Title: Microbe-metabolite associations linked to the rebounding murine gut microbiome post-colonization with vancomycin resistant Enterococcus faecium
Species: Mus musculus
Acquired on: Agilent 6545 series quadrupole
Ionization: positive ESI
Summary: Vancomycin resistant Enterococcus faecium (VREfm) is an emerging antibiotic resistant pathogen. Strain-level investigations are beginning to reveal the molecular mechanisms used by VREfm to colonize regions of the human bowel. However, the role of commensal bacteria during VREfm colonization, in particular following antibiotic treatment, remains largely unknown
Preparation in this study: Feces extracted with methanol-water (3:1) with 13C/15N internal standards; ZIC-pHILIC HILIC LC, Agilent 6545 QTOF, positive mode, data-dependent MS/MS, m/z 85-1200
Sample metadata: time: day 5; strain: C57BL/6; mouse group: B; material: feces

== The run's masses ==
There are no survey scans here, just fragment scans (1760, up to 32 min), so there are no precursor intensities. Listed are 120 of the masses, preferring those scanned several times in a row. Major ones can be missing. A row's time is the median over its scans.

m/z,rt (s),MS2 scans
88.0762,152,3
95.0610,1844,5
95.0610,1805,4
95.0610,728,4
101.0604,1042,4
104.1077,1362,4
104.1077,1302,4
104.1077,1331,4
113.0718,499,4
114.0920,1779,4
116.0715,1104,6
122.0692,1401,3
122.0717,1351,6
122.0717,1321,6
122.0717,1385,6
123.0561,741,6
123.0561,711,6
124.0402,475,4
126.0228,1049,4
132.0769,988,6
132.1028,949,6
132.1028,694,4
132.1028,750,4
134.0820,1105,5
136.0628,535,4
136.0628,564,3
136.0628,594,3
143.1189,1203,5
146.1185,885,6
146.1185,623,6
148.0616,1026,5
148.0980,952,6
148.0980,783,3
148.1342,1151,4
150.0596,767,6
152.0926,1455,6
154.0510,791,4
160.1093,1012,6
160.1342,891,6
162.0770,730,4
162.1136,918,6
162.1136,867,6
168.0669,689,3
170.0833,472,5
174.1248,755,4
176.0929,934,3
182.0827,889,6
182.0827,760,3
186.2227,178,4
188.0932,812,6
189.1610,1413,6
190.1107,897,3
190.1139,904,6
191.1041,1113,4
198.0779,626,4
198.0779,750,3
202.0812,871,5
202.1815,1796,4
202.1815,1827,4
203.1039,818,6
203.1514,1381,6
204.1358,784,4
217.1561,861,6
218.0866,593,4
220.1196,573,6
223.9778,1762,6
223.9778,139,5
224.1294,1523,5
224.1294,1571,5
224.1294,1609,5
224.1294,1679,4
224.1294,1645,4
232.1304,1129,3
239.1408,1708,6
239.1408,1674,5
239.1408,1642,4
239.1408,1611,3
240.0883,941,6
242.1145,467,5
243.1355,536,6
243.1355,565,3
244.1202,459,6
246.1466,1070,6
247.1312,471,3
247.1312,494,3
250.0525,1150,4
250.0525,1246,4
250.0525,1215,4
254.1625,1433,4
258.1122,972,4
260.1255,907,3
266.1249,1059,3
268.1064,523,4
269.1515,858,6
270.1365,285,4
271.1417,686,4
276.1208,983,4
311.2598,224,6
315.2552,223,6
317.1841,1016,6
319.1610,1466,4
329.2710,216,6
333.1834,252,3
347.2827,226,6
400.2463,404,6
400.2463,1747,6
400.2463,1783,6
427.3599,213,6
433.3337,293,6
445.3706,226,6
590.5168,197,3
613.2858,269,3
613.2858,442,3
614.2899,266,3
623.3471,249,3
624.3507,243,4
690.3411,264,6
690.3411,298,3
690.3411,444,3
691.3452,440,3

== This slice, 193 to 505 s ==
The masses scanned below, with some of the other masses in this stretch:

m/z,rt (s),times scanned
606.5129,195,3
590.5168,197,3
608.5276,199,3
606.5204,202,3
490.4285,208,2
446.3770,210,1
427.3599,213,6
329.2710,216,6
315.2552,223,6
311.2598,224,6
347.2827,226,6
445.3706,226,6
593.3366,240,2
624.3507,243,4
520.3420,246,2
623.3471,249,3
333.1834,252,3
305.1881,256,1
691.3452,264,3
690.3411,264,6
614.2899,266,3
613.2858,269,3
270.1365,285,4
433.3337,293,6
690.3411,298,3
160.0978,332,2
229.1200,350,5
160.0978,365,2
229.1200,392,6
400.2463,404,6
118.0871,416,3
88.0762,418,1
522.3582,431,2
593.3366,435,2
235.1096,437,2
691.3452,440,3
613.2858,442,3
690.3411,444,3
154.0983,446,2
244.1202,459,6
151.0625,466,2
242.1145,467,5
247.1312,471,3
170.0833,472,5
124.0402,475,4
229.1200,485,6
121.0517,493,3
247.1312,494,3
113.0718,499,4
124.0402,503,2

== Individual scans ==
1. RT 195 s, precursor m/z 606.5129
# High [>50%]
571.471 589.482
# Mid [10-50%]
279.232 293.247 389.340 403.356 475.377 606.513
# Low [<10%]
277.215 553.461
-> Likely formula C37H64O5 ([M+NH4]+, ion C37H68NO5+). (p = 0.92).
Annotated peaks: 606.513 precursor; 589.482 C37H65O5+; 571.471 C37H63O4+; 553.461 C37H61O3+; 475.377 C30H51O4+; 403.356 C27H47O2+; 389.340 C26H45O2+; 293.247 C19H33O2+; 279.232 C18H31O2+; 277.215 C18H29O2+

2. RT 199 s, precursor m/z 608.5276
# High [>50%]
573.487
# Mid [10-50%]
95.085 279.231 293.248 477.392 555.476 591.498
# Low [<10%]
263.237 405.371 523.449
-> Ion formula probably C37H70NO5+. (p = 0.67).
Annotated peaks: 591.498 C37H67O5+; 573.487 C37H65O4+; 555.476 C37H63O3+; 523.449 C36H59O2+; 477.392 C30H53O4+; 405.371 C27H49O2+; 293.248 C19H33O2+; 279.231 C18H31O2+; 263.237 C18H31O+; 95.085 C7H11+

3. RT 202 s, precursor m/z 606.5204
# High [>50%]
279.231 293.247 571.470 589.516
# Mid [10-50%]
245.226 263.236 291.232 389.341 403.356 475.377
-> No annotation.

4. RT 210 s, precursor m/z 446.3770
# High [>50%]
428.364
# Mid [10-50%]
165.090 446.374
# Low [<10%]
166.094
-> Formula only (level 4): C27H47N3O2, [M+H]+.
Annotated peaks: 446.374 precursor; 428.364 C27H46N3O+; 165.090 C10H13O2+

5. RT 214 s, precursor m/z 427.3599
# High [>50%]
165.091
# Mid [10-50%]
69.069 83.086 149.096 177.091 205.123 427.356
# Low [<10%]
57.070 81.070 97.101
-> Composition C29H47O2+; not identified further. (p = 0.99). Class: Prenol lipids.
Annotated peaks: 427.356 precursor; 177.091 C11H13O2+; 165.091 C10H13O2+; 149.096 C10H13O+; 97.101 C7H13+; 83.086 C6H11+; 81.070 C6H9+; 69.069 C5H9+; 57.070 C4H9+

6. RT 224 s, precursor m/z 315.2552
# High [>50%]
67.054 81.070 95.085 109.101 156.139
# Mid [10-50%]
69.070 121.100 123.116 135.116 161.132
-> Likely formula C18H34O4 ([M+H]+, ion C18H35O4+). (p = 0.79). Class: Fatty Acyls.
Annotated peaks: 161.132 C12H17+; 135.116 C10H15+; 123.116 C9H15+; 121.100 C9H13+; 109.101 C8H13+; 95.085 C7H11+; 81.070 C6H9+; 69.070 C5H9+; 67.054 C5H7+

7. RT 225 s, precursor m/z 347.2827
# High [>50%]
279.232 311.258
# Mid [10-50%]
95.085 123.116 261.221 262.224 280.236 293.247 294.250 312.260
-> Ion formula probably C19H39O5+. Another ion of the same compound would help confirm this. (p = 0.89).
Annotated peaks: 311.258 C19H35O3+; 293.247 C19H33O2+; 279.232 C18H31O2+; 261.221 C18H29O+; 123.116 C9H15+; 95.085 C7H11+

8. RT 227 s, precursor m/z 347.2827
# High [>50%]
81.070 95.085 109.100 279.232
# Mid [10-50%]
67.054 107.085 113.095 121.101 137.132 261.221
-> Likely formula C19H38O5 ([M+H]+, ion C19H39O5+). (p = 0.95). Class: Fatty Acyls.
Annotated peaks: 279.232 C18H31O2+; 261.221 C18H29O+; 137.132 C10H17+; 121.101 C9H13+; 113.095 C7H13O+; 109.100 C8H13+; 107.085 C8H11+; 95.085 C7H11+; 81.070 C6H9+; 67.054 C5H7+

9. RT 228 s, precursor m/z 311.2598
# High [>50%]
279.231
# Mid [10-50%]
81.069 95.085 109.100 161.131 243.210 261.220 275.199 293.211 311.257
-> Composition C19H35O3+; not identified further. (p = 1.00). Class: Fatty Acyls.
Annotated peaks: 311.257 precursor; 279.231 C18H31O2+; 261.220 C18H29O+; 243.210 C18H27+; 109.100 C8H13+; 95.085 C7H11+; 81.069 C6H9+

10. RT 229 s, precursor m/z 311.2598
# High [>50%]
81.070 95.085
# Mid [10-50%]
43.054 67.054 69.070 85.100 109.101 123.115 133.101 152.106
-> Composition C19H35O3+; not identified further. (p = 1.00).
Annotated peaks: 133.101 C10H13+; 109.101 C8H13+; 95.085 C7H11+; 81.070 C6H9+; 69.070 C5H9+; 67.054 C5H7+; 43.054 C3H7+

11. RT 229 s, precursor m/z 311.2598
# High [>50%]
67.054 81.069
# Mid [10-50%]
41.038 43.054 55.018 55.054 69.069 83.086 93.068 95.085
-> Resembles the [M+H]+ spectrum of 1,2-dihydroxyheptadec-16-en-4-yl acetate (C=CCCCCCCCCCCCC(CC(O)CO)OC(C)=O, m/z 329.2686); the precursor differs by -H2O. Ion formula C19H35O3+. Treat the relationship as a lead only.
Annotated peaks: 95.085 C7H11+; 83.086 C6H11+; 81.069 C6H9+; 69.069 C5H9+; 67.054 C5H7+; 55.054 C4H7+; 55.018 C3H3O+; 41.038 C3H5+

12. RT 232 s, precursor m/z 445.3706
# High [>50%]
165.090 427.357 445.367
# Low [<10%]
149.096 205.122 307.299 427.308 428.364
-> Composition C29H49O3+; not identified further. (p = 1.00). Class: Prenol lipids.
Annotated peaks: 445.367 precursor; 427.357 C29H47O2+; 307.299 C21H39O+; 205.122 C13H17O2+; 165.090 C10H13O2+; 149.096 C10H13O+

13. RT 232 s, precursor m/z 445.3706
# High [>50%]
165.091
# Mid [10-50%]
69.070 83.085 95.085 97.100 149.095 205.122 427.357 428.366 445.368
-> Composition C29H49O3+; not identified further. (p = 1.00). Class: Prenol lipids.
Annotated peaks: 445.368 precursor; 427.357 C29H47O2+; 205.122 C13H17O2+; 165.091 C10H13O2+; 149.095 C10H13O+; 97.100 C7H13+; 95.085 C7H11+; 83.085 C6H11+; 69.070 C5H9+

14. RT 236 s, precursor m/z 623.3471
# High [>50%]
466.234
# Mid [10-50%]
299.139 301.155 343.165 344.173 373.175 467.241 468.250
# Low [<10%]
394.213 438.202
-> Ion formula probably C34H47N4O7+. (p = 0.66).
Annotated peaks: 467.241 C28H35O6+; 438.202 C24H28N3O5+; 373.175 C20H25N2O5+; 344.173 C19H24N2O4+•; 343.165 C19H23N2O4+; 301.155 C17H21N2O3+; 299.139 C17H19N2O3+

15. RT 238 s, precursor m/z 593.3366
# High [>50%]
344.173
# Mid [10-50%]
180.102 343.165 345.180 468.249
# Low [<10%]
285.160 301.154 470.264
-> Likely formula C33H44N4O6 ([M+H]+, ion C33H45N4O6+). (p = 0.73). Class: Tetrapyrroles and derivatives.
Annotated peaks: 470.264 C26H36N3O5+; 468.249 C26H34N3O5+; 345.180 C19H25N2O4+; 344.173 C19H24N2O4+•; 343.165 C19H23N2O4+; 301.154 C17H21N2O3+; 285.160 C17H21N2O2+; 180.102 C10H14NO2+
Structure candidates for C33H44N4O6 [M+H]+, most likely first: CCC1=C(C)C(Cc2[nH]c(C=C3N=C(CC4NC(=O)C(C)C4CC)C(C)=C3CCC(=O)O)c(CCC(=O)O)c2C)NC1=O (in silico), p=0.16; none of these, p=0.84

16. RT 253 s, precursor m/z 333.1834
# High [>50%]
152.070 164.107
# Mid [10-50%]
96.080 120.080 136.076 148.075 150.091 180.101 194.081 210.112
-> Likely formula C18H24N2O4 ([M+H]+, ion C18H25N2O4+). (p = 0.76).
Annotated peaks: 210.112 C11H16NO3+; 194.081 C10H12NO3+; 180.101 C10H14NO2+; 164.107 C10H14NO+; 152.070 C8H10NO2+; 150.091 C9H12NO+; 148.075 C9H10NO+; 136.076 C8H10NO+; 120.080 C8H10N+; 96.080 C6H10N+

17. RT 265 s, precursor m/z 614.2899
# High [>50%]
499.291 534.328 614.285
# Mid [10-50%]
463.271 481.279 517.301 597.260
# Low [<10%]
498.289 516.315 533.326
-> Tentatively 3-Sulfocholyltaurine, CC(CCC(=O)NCCS(=O)(=O)O)C1CCC2C3C(O)CC4CC(OS(=O)(=O)O)CCC4(C)C3CC(O)C12C or a related isomer (C26H45NO10S2, [M+NH4]+). (p = 0.52) Class: Steroids and steroid derivatives. What was isolated is the M+1 isotope of that ion.

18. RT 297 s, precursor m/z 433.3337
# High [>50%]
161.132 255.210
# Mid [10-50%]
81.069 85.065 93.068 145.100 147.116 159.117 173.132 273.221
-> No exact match. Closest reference: Tigogenin, CC1CCC2(OC1)OC1CC3C4CCC5CC(O)CCC5(C)C4CCC3(C)C1C2C ([M+H]+ 417.3363), shifted by +15.9949 (+O). Likely C27H44O4, observed as [M+H]+. Likely change: an extra oxygen (hydroxylated or oxidized form). The formula is firmer than the structure.
Annotated peaks: 273.221 C19H29O+; 255.210 C19H27+; 173.132 C13H17+; 161.132 C12H17+; 159.117 C12H15+; 147.116 C11H15+; 145.100 C11H13+; 85.065 C5H9O+; 81.069 C6H9+

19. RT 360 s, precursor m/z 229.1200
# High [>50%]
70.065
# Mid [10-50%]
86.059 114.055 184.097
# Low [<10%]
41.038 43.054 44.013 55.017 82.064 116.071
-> Likely formula C10H16N2O4 ([M+H]+, ion C10H17N2O4+). (p = 0.97). Class: Carboxylic acids and derivatives.
Annotated peaks: 184.097 C9H14NO3+; 116.071 C5H10NO2+; 114.055 C5H8NO2+; 86.059 C4H8NO+; 82.064 C5H8N+; 70.065 C4H8N+; 55.017 C3H3O+; 44.013 CH2NO+; 43.054 C3H7+; 41.038 C3H5+
Structure candidates for C10H16N2O4 [M+H]+, most likely first: NC(=O)CCCC(=O)N1CCCC1C(=O)O (in silico), p=0.13; CC(CC(N)=O)C(=O)N1CCCC1C(=O)O, p=0.04; none of these, p=0.83

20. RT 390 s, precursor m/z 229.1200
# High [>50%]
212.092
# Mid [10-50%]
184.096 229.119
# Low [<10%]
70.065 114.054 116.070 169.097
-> Likely formula C10H16N2O4 ([M+H]+, ion C10H17N2O4+). (p = 0.95). Class: Carboxylic acids and derivatives.
Annotated peaks: 229.119 precursor; 212.092 C10H14NO4+; 184.096 C9H14NO3+; 169.097 C8H13N2O2+; 116.070 C5H10NO2+; 114.054 C5H8NO2+; 70.065 C4H8N+
Structure candidates for C10H16N2O4 [M+H]+, most likely first: NC(=O)CCCC(=O)N1CCCC1C(=O)O (in silico), p=0.21; none of these, p=0.79

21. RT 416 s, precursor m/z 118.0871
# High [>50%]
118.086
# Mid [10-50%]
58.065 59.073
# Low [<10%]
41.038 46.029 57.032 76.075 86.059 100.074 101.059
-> Composition C5H12NO2+; not identified further. (p = 1.00).
Annotated peaks: 118.086 precursor; 101.059 C5H9O2+; 86.059 C4H8NO+; 76.075 C3H10NO+; 58.065 C3H8N+; 46.029 CH4NO+; 41.038 C3H5+
Structure candidates for C5H12NO2 [M]+, most likely first: acetyloxy(trimethyl)azanium, CC(=O)O[N+](C)(C)C, p=0.24; none of these, p=0.76

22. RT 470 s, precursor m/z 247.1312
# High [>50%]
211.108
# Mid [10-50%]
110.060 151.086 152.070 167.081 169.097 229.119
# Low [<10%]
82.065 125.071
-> Likely formula C10H18N2O5 ([M+H]+, ion C10H19N2O5+). (p = 0.99).
Annotated peaks: 229.119 C10H17N2O4+; 211.108 C10H15N2O3+; 169.097 C8H13N2O2+; 167.081 C8H11N2O2+; 152.070 C8H10NO2+; 151.086 C8H11N2O+; 125.071 C6H9N2O+; 110.060 C6H8NO+; 82.065 C5H8N+
Structure candidates for C10H18N2O5 [M+H]+, most likely first: 2,4-diacetamido-2,4,6-trideoxy-altrose, CC(=O)NC1C(C)OC(O)C(NC(C)=O)C1O, p=0.45; CC(=O)NC1C(O)OC(C)C(O)C1NC(C)=O, p=0.15; CC(=O)NC(C(O)O)C1OC(C)C1NC(C)=O, p=0.08; CC(=O)NC1(NC(C)=O)C(O)CC(O)OC1C, p=0.03; none of these, p=0.29

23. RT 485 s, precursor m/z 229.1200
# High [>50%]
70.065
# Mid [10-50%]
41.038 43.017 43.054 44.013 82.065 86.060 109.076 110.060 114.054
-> Likely formula C10H16N2O4 ([M+H]+, ion C10H17N2O4+). (p = 0.96). Class: Carboxylic acids and derivatives.
Annotated peaks: 114.054 C5H8NO2+; 110.060 C6H8NO+; 109.076 C6H9N2+; 86.060 C4H8NO+; 82.065 C5H8N+; 70.065 C4H8N+; 44.013 CH2NO+; 43.054 C3H7+; 43.017 C2H3O+; 41.038 C3H5+
Structure candidates for C10H16N2O4 [M+H]+, most likely first: NC(=O)CCCC(=O)N1CCCC1C(=O)O (in silico), p=0.19; CC(CC(N)=O)C(=O)OC(=O)C1CCCN1, p=0.04; CC(CC(N)=O)C(=O)N1CCCC1C(=O)O, p=0.03; none of these, p=0.74

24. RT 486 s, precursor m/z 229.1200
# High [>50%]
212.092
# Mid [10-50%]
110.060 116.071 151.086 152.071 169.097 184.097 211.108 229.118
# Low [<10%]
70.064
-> Likely formula C10H16N2O4 ([M+H]+, ion C10H17N2O4+). (p = 0.90). Class: Carboxylic acids and derivatives.
Annotated peaks: 229.118 precursor; 212.092 C10H14NO4+; 211.108 C10H15N2O3+; 184.097 C9H14NO3+; 169.097 C8H13N2O2+; 151.086 C8H11N2O+; 116.071 C5H10NO2+; 110.060 C6H8NO+; 70.064 C4H8N+

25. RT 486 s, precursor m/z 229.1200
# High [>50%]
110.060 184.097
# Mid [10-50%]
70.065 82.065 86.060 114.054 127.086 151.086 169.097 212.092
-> Likely formula C10H16N2O4 ([M+H]+, ion C10H17N2O4+). (p = 0.97). Class: Carboxylic acids and derivatives.
Annotated peaks: 212.092 C10H14NO4+; 184.097 C9H14NO3+; 169.097 C8H13N2O2+; 151.086 C8H11N2O+; 127.086 C6H11N2O+; 114.054 C5H8NO2+; 110.060 C6H8NO+; 86.060 C4H8NO+; 82.065 C5H8N+; 70.065 C4H8N+
Structure candidates for C10H16N2O4 [M+H]+, most likely first: NC(=O)CCCC(=O)N1CCCC1C(=O)O (in silico), p=0.21; CC(CC(N)=O)C(=O)N1CCCC1C(=O)O, p=0.05; none of these, p=0.74

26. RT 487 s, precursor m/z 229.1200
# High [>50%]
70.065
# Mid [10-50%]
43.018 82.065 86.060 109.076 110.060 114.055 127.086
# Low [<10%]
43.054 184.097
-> Likely formula C10H16N2O4 ([M+H]+, ion C10H17N2O4+). (p = 0.97). Class: Carboxylic acids and derivatives.
Annotated peaks: 184.097 C9H14NO3+; 127.086 C6H11N2O+; 114.055 C5H8NO2+; 110.060 C6H8NO+; 109.076 C6H9N2+; 86.060 C4H8NO+; 82.065 C5H8N+; 70.065 C4H8N+; 43.054 C3H7+; 43.018 C2H3O+
Structure candidates for C10H16N2O4 [M+H]+, most likely first: NC(=O)CCCC(=O)N1CCCC1C(=O)O (in silico), p=0.19; CC(CC(N)=O)C(=O)OC(=O)C1CCCN1, p=0.04; CC(CC(N)=O)C(=O)N1CCCC1C(=O)O, p=0.03; none of these, p=0.74

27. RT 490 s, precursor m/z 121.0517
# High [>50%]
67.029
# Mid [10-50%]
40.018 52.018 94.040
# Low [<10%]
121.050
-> Level 2: Purine | C5H4N4 | [M+H]+ | c12ncncc1nc[nH]2. Belongs to Imidazopyrimidines.
Annotated peaks: 121.050 precursor; 94.040 C4H4N3+; 67.029 C3H3N2+; 52.018 C3H2N+; 40.018 C2H2N+

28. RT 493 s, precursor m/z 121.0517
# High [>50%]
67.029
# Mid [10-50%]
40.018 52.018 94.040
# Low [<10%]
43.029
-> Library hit: Purine; C5H4N4; [M+H]+; [nH]1cnc2cncnc12. Belongs to Imidazopyrimidines.
Annotated peaks: 94.040 C4H4N3+; 67.029 C3H3N2+; 52.018 C3H2N+; 40.018 C2H2N+

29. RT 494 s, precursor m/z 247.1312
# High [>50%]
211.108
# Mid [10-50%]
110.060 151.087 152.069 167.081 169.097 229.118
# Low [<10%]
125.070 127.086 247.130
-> Likely formula C10H18N2O5 ([M+H]+, ion C10H19N2O5+). (p = 0.99).
Annotated peaks: 247.130 precursor; 229.118 C10H17N2O4+; 211.108 C10H15N2O3+; 169.097 C8H13N2O2+; 167.081 C8H11N2O2+; 152.069 C8H10NO2+; 151.087 C8H11N2O+; 127.086 C6H11N2O+; 125.070 C6H9N2O+; 110.060 C6H8NO+
Structure candidates for C10H18N2O5 [M+H]+, most likely first: 2,4-diacetamido-2,4,6-trideoxy-altrose, CC(=O)NC1C(C)OC(O)C(NC(C)=O)C1O, p=0.45; CC(=O)NC1C(O)OC(C)C(O)C1NC(C)=O, p=0.15; CC(=O)NC(C(O)O)C1OC(C)C1NC(C)=O, p=0.08; CC(=O)NC1(NC(C)=O)C(O)CC(O)OC1C, p=0.03; none of these, p=0.29

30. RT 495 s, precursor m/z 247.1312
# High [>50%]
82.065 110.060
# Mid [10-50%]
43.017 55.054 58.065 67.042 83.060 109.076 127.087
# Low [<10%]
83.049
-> Likely formula C10H18N2O5 ([M+H]+, ion C10H19N2O5+). (p = 0.98).
Annotated peaks: 127.087 C6H11N2O+; 110.060 C6H8NO+; 109.076 C6H9N2+; 83.060 C4H7N2+; 83.049 C5H7O+; 82.065 C5H8N+; 58.065 C3H8N+; 55.054 C4H7+; 43.017 C2H3O+
Structure candidates for C10H18N2O5 [M+H]+, most likely first: 2,4-diacetamido-2,4,6-trideoxy-altrose, CC(=O)NC1C(C)OC(O)C(NC(C)=O)C1O, p=0.47; CC(=O)NC1C(O)OC(C)C(O)C1NC(C)=O, p=0.06; CC(=O)NC(C(O)O)C1OC(C)C1NC(C)=O, p=0.05; none of these, p=0.42

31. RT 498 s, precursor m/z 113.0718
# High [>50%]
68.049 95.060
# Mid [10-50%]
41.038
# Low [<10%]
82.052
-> Likely formula C5H8N2O ([M+H]+, ion C5H9N2O+). (p = 0.94). Class: Azoles.
Annotated peaks: 95.060 C5H7N2+; 68.049 C4H6N+; 41.038 C3H5+
Structure candidates for C5H8N2O [M+H]+, most likely first: OCCc1c[nH]cn1, p=0.25; none of these, p=0.75

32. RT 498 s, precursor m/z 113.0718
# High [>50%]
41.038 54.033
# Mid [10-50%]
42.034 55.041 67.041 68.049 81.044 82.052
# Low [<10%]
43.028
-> Likely formula C5H8N2O ([M+H]+, ion C5H9N2O+). (p = 1.00). Class: Azoles.
Annotated peaks: 81.044 C4H5N2+; 68.049 C4H6N+; 54.033 C3H4N+; 42.034 C2H4N+; 41.038 C3H5+
Structure candidates for C5H8N2O [M+H]+, most likely first: 1,2-dihydropyrazin-2-ylmethanol, OCC1C=NC=CN1, p=0.07; OCCC1=NCN=C1 (in silico), p=0.06; 1,4-dihydropyrimidin-4-ylmethanol, OCC1C=CNC=N1, p=0.04; none of these, p=0.83

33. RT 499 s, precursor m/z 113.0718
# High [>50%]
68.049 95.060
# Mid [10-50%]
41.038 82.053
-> Likely formula C5H8N2O ([M+H]+, ion C5H9N2O+). (p = 0.94). Class: Azoles.
Annotated peaks: 95.060 C5H7N2+; 68.049 C4H6N+; 41.038 C3H5+
Structure candidates for C5H8N2O [M+H]+, most likely first: OCCc1c[nH]cn1, p=0.25; none of these, p=0.75

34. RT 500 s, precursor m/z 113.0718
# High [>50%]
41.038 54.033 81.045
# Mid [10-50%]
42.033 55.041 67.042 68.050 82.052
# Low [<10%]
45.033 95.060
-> Likely formula C5H8N2O ([M+H]+, ion C5H9N2O+). (p = 1.00). Class: Azoles.
Annotated peaks: 95.060 C5H7N2+; 81.045 C4H5N2+; 68.050 C4H6N+; 54.033 C3H4N+; 45.033 C2H5O+; 42.033 C2H4N+; 41.038 C3H5+
Structure candidates for C5H8N2O [M+H]+, most likely first: 1,2-dihydropyrazin-2-ylmethanol, OCC1C=NC=CN1, p=0.07; OCCC1=NCN=C1 (in silico), p=0.06; 1,4-dihydropyrimidin-4-ylmethanol, OCC1C=CNC=N1, p=0.04; none of these, p=0.83

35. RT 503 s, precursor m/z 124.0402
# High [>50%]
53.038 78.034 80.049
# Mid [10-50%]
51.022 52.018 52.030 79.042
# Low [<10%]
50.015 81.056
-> C6H5NO2, seen as [M+H]+. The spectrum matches nicotinic acid, O=C(O)c1cccnc1 (MSI level 2). Could also be Isonicotinic acid (O=C(O)c1ccncc1). Belongs to Organoheterocyclic compounds / Pyridines and derivatives.
Annotated peaks: 80.049 C5H6N+; 79.042 C5H5N+•; 78.034 C5H4N+; 53.038 C4H5+; 52.018 C3H2N+; 51.022 C4H3+

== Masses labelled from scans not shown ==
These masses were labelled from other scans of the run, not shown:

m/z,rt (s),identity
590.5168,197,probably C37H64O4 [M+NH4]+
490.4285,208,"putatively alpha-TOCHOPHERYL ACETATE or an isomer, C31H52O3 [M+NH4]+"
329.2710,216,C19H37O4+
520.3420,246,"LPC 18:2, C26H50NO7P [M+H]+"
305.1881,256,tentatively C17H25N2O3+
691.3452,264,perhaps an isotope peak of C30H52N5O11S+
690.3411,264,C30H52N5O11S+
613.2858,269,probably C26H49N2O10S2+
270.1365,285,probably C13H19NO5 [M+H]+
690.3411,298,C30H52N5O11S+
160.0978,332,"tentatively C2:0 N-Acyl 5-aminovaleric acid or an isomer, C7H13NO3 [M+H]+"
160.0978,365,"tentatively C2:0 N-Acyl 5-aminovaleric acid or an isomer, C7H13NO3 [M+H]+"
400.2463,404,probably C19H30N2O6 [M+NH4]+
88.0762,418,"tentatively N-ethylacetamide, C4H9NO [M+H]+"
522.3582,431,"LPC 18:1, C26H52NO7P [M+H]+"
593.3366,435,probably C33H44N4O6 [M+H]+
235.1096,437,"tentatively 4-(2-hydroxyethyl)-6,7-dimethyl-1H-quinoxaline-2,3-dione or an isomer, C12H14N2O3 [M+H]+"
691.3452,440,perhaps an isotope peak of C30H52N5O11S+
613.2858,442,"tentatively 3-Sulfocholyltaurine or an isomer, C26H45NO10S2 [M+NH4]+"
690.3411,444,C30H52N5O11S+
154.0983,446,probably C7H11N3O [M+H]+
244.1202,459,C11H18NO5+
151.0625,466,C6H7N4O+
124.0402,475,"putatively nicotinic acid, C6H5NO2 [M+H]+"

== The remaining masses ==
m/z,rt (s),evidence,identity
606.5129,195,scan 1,probably C37H64O5 [M+NH4]+
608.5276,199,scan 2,tentatively C37H70NO5+
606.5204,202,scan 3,unknown
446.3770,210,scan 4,probably C27H47N3O2 [M+H]+
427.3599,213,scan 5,C29H47O2+
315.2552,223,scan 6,probably C18H34O4 [M+H]+
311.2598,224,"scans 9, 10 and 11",C19H35O3+
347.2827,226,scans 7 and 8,probably C19H38O5 [M+H]+
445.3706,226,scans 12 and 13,C29H49O3+
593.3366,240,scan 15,probably C33H44N4O6 [M+H]+
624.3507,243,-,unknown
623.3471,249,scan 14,tentatively C34H47N4O7+
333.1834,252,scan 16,probably C18H24N2O4 [M+H]+
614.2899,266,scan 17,perhaps an isotope peak of C26H49N2O10S2+
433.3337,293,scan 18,probably C27H44O4 [M+H]+
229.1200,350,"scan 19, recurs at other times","probably C10H16N2O4 [M+H]+ (perhaps background, or a peak's tail)"
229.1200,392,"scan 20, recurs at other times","probably C10H16N2O4 [M+H]+ (perhaps background, or a peak's tail)"
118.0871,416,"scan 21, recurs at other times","C5H12NO2+ (perhaps background, or a peak's tail)"
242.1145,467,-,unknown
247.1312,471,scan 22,probably C10H18N2O5 [M+H]+
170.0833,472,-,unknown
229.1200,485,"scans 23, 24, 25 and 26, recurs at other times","probably C10H16N2O4 [M+H]+ (perhaps background, or a peak's tail)"
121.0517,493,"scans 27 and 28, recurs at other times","putatively Purine, C5H4N4 [M+H]+ (perhaps background, or a peak's tail)"
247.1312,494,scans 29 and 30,probably C10H18N2O5 [M+H]+
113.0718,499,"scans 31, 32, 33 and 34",probably C5H8N2O [M+H]+
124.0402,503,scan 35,"putatively nicotinic acid or an isomer, C6H5NO2 [M+H]+"